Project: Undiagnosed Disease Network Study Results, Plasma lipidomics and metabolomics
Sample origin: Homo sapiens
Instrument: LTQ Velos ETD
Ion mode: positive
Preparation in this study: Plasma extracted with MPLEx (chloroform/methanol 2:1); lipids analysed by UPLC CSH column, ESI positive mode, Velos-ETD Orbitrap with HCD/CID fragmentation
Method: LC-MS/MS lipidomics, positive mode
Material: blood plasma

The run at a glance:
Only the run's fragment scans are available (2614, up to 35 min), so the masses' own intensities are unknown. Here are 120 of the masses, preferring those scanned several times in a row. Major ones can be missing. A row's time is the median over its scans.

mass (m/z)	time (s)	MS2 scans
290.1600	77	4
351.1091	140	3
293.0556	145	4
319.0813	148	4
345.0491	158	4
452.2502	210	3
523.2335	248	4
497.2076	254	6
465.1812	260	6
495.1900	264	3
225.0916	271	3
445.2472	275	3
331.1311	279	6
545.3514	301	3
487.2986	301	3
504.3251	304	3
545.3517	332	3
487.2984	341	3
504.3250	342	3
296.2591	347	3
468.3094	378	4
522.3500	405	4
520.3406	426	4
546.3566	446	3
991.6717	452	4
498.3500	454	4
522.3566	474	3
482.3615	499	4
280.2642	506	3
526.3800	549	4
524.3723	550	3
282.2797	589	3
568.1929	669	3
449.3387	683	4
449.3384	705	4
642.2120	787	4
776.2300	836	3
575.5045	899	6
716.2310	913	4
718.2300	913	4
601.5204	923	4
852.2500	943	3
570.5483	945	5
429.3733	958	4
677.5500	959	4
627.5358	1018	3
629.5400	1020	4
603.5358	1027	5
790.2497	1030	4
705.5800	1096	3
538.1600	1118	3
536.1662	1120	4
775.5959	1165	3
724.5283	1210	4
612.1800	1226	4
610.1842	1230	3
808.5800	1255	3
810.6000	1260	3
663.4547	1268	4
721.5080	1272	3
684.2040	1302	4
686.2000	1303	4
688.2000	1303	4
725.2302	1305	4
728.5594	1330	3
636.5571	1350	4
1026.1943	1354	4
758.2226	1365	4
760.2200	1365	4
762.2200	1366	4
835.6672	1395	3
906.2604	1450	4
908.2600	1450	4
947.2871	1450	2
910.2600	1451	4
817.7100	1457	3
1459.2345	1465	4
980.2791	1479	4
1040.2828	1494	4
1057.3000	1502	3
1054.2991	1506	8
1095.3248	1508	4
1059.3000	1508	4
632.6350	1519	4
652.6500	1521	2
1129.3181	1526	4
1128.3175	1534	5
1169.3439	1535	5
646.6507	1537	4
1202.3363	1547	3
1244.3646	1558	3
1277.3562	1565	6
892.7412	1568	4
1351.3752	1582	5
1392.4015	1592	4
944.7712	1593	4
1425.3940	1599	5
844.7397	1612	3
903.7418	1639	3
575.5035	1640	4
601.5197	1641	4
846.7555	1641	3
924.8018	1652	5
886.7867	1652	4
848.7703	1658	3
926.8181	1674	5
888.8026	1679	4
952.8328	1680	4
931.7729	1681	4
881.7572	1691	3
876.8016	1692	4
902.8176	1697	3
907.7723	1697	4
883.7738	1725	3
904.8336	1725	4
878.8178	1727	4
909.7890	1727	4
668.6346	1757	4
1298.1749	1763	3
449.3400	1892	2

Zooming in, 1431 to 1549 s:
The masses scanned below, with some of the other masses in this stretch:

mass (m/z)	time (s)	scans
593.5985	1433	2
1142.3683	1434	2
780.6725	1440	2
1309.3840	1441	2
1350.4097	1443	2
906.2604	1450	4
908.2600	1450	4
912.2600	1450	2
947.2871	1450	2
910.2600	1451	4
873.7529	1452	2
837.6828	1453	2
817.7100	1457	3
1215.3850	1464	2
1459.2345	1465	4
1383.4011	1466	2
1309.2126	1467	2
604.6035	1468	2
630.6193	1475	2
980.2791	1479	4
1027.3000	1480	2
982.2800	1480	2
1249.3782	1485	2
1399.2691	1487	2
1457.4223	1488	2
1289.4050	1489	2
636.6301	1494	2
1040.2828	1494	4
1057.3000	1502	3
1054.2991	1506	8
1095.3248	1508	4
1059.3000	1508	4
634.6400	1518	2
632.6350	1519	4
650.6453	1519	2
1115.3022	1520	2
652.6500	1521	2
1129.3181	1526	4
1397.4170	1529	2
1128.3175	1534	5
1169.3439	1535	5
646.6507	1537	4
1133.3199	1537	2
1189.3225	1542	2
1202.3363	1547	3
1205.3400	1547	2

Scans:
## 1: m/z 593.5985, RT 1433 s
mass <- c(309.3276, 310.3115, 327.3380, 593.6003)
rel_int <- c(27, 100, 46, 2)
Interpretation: [M+H]+ of C38H76N2O2; probably CCCCCCCCCCCCCCCCCC(=O)NCCNC(=O)CCCCCCCCCCCCCCCCC or a near isomer.
Peak assignments:
  593.6003: precursor
  327.3380: C20H43N2O+
  310.3115: C20H40NO+
  309.3276: C20H41N2+

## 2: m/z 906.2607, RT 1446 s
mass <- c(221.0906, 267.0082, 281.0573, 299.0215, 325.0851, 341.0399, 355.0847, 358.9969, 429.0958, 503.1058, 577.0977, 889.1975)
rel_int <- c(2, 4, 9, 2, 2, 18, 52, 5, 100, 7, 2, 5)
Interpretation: Likely siloxane background ion. This scan alone may not settle the call.

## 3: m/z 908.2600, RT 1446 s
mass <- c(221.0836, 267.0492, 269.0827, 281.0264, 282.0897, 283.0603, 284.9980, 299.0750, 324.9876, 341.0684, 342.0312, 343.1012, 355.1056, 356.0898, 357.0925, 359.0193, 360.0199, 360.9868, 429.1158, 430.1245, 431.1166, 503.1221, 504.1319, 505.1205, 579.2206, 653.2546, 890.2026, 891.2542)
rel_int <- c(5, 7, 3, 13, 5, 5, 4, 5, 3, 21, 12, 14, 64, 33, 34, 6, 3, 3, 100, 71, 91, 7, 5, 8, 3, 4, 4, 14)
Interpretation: Likely siloxane background ion. This scan alone may not settle the call.

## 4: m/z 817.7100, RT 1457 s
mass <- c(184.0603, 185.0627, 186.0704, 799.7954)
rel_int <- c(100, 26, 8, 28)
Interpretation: Ion formula probably C47H96N2O6P+. What was isolated is the M+2 isotope of that ion.

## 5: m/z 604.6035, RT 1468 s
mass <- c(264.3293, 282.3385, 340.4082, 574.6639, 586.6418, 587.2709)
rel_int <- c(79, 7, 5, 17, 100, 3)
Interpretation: Composition C40H78NO2+; not identified further. This scan alone may not settle the call. Much of the strong signal is not assigned to this ion.

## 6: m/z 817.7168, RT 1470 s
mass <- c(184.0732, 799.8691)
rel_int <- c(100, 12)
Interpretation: Lipid SM 42:0;O2 (C47H97N2O6P, [M+H]+); chains and positions are not fixed.
Peak assignments:
  184.0732: C5H15NO4P+

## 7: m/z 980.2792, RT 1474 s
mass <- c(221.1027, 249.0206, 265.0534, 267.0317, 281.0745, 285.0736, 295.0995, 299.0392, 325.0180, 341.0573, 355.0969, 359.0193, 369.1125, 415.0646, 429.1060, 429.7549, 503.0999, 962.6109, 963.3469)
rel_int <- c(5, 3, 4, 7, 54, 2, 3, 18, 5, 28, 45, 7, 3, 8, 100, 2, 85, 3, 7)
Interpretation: Likely siloxane background ion. This scan alone may not settle the call.

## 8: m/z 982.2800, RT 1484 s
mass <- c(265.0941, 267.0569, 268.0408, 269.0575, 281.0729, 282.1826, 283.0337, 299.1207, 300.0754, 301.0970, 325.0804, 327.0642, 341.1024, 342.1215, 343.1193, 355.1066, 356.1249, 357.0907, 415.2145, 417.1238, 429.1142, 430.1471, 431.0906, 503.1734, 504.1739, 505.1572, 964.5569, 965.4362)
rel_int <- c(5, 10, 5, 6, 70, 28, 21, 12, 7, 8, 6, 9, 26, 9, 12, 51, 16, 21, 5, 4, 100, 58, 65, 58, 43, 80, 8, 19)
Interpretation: Ion formula probably C43H52NO25+. This scan alone may not settle the call.
Peak assignments:
  429.1142: C29H17O4+
  417.1238: C14H25O14+
  356.1249: C20H20O6+•
  355.1066: C19H17NO6+•
  343.1193: C19H19O6+
  341.1024: C19H17O6+
  327.0642: C21H11O4+
  283.0337: C11H9NO8+•
  282.1826: C16H26O4+•

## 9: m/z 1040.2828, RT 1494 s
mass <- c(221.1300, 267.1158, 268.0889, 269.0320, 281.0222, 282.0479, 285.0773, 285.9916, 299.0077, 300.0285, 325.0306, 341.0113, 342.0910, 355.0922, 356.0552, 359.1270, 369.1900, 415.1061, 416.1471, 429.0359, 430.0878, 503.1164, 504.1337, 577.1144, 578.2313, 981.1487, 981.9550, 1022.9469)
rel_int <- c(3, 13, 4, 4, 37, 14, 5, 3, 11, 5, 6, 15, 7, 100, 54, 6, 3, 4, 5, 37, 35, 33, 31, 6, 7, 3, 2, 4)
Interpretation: Likely siloxane background ion. This scan alone may not settle the call.

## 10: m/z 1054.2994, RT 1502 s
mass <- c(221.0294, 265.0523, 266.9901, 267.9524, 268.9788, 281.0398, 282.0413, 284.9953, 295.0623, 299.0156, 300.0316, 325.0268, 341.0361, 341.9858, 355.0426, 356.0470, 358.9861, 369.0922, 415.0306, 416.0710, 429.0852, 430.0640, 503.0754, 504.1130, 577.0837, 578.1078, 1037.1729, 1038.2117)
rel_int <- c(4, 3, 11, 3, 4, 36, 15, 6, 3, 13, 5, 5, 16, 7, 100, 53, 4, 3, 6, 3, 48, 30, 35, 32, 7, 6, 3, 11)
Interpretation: Likely siloxane background ion. This scan alone may not settle the call.

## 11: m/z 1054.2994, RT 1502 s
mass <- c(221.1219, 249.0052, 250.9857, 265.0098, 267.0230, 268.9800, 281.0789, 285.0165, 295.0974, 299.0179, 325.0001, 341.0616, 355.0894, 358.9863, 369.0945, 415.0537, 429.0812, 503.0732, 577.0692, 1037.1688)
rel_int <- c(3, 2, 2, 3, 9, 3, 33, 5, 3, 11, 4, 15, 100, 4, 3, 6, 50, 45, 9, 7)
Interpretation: Likely siloxane background ion. This scan alone may not settle the call.

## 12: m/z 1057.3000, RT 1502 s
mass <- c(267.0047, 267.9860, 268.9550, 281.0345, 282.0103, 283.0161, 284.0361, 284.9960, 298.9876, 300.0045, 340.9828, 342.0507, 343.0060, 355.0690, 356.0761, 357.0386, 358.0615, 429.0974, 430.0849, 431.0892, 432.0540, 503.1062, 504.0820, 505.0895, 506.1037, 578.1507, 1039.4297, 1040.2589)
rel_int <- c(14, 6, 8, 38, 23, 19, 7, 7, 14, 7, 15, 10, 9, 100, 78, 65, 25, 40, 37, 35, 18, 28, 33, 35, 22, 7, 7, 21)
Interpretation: Likely siloxane background ion. This scan alone may not settle the call.

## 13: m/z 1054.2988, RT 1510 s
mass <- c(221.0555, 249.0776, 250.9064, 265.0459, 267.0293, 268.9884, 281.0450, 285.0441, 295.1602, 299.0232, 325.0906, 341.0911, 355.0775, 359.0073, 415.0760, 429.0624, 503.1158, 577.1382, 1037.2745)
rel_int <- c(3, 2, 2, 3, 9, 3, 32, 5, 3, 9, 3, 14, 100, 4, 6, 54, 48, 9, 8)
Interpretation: Likely siloxane background ion. This scan alone may not settle the call.

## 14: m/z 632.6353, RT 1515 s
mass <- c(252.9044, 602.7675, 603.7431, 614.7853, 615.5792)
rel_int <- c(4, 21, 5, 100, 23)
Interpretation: Likely inorganic or metal-containing ion.

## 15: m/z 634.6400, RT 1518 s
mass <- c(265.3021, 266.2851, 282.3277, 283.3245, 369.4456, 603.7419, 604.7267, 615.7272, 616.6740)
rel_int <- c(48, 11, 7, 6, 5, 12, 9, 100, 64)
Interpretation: Ion formula probably C42H82NO2+. What was isolated is the M+2 isotope of that ion.

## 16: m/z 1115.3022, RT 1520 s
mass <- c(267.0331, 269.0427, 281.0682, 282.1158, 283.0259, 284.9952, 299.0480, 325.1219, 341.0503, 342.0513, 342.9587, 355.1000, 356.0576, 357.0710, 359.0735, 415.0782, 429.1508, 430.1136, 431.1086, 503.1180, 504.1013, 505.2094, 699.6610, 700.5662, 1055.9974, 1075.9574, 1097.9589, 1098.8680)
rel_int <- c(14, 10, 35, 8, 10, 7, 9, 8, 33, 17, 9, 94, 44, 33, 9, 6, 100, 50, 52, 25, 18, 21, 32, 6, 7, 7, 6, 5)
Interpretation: Likely siloxane background ion. This scan alone may not settle the call.

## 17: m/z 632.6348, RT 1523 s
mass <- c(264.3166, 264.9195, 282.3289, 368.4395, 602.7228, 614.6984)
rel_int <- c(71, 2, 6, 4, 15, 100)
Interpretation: Likely inorganic or metal-containing ion.

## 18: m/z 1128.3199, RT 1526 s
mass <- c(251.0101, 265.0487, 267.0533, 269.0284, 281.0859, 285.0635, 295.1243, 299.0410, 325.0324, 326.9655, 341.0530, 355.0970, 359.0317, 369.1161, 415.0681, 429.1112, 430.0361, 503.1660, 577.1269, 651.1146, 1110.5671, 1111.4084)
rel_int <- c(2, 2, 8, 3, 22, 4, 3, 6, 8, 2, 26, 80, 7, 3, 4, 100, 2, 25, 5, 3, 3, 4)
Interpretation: Likely siloxane background ion. This scan alone may not settle the call.

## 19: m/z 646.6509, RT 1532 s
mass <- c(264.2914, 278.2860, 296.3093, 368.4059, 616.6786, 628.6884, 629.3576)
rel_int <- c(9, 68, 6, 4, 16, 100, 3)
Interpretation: Ion formula probably C43H84NO2+. Much of the strong signal is not assigned to this ion.

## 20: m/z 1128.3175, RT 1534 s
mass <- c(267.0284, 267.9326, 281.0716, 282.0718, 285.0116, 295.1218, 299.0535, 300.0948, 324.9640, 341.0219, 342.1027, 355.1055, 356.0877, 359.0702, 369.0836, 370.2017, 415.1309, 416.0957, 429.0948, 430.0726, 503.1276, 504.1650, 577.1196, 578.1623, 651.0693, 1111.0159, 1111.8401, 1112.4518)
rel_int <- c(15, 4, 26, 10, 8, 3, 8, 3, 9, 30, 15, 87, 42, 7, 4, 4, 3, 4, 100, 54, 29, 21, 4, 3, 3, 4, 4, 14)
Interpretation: Likely siloxane background ion. This scan alone may not settle the call.

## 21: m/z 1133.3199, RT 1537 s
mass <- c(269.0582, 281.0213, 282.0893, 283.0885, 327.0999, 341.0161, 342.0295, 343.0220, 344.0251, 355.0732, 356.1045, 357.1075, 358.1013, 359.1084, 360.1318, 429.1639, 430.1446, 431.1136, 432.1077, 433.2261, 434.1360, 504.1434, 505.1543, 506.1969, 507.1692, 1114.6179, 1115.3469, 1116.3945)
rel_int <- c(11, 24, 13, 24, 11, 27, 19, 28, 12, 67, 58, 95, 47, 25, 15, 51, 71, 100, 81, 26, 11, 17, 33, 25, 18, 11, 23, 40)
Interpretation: Likely siloxane background ion. This scan alone may not settle the call.

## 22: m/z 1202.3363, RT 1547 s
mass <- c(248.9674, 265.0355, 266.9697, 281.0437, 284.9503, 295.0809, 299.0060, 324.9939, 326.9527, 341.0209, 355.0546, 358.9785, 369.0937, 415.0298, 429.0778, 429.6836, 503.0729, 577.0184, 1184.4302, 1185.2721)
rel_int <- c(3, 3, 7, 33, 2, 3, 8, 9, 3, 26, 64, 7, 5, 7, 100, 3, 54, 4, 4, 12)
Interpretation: Likely siloxane background ion. This scan alone may not settle the call.

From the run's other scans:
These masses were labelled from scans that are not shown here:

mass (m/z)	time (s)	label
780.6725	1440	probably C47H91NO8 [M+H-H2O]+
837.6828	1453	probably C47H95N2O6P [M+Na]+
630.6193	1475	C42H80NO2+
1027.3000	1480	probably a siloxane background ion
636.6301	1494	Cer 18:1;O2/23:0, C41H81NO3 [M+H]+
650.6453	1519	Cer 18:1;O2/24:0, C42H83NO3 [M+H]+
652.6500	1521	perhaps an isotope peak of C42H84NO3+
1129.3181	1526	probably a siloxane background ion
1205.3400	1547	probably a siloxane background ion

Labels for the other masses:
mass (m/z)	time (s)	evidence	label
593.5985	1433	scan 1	likely CCCCCCCCCCCCCCCCCC(=O)NCCNC(=O)CCCCCCCCCCCCCCCCC or an isomer, C38H76N2O2 [M+H]+, usually a lab contaminant
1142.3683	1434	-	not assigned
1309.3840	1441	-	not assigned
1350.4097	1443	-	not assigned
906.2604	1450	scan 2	probably a siloxane background ion
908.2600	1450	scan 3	probably a siloxane background ion
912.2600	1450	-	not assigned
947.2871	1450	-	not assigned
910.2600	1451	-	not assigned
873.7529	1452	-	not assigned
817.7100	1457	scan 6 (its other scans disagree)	SM 42:0;O2, C47H97N2O6P [M+H]+
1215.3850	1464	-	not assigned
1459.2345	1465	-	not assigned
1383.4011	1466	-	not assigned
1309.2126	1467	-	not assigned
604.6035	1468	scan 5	probably C40H78NO2+ (the spectrum may be mixed)
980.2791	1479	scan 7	probably a siloxane background ion
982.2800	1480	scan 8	tentatively C43H52NO25+
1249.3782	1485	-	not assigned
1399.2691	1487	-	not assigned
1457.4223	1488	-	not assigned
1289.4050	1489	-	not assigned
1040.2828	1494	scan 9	probably a siloxane background ion
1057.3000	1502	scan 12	probably a siloxane background ion
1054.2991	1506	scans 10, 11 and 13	probably a siloxane background ion
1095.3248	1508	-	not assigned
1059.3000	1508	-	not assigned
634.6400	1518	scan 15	perhaps an isotope peak of C42H82NO2+
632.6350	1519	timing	probably [M+H-H2O]+ of the molecule that gives 650.6453 (Cer 18:1;O2/24:0)
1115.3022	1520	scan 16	probably a siloxane background ion
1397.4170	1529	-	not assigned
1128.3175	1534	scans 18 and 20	probably a siloxane background ion
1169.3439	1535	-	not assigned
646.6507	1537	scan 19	tentatively C43H84NO2+ (the spectrum may be mixed)
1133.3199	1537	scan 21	probably a siloxane background ion
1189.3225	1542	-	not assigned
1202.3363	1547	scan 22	probably a siloxane background ion

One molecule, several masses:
- At 1519 s, 2 masses probably come from one molecule, Cer 18:1;O2/24:0 (C42H83NO3): 650.6453 [M+H]+ and 632.6350 [M+H-H2O]+.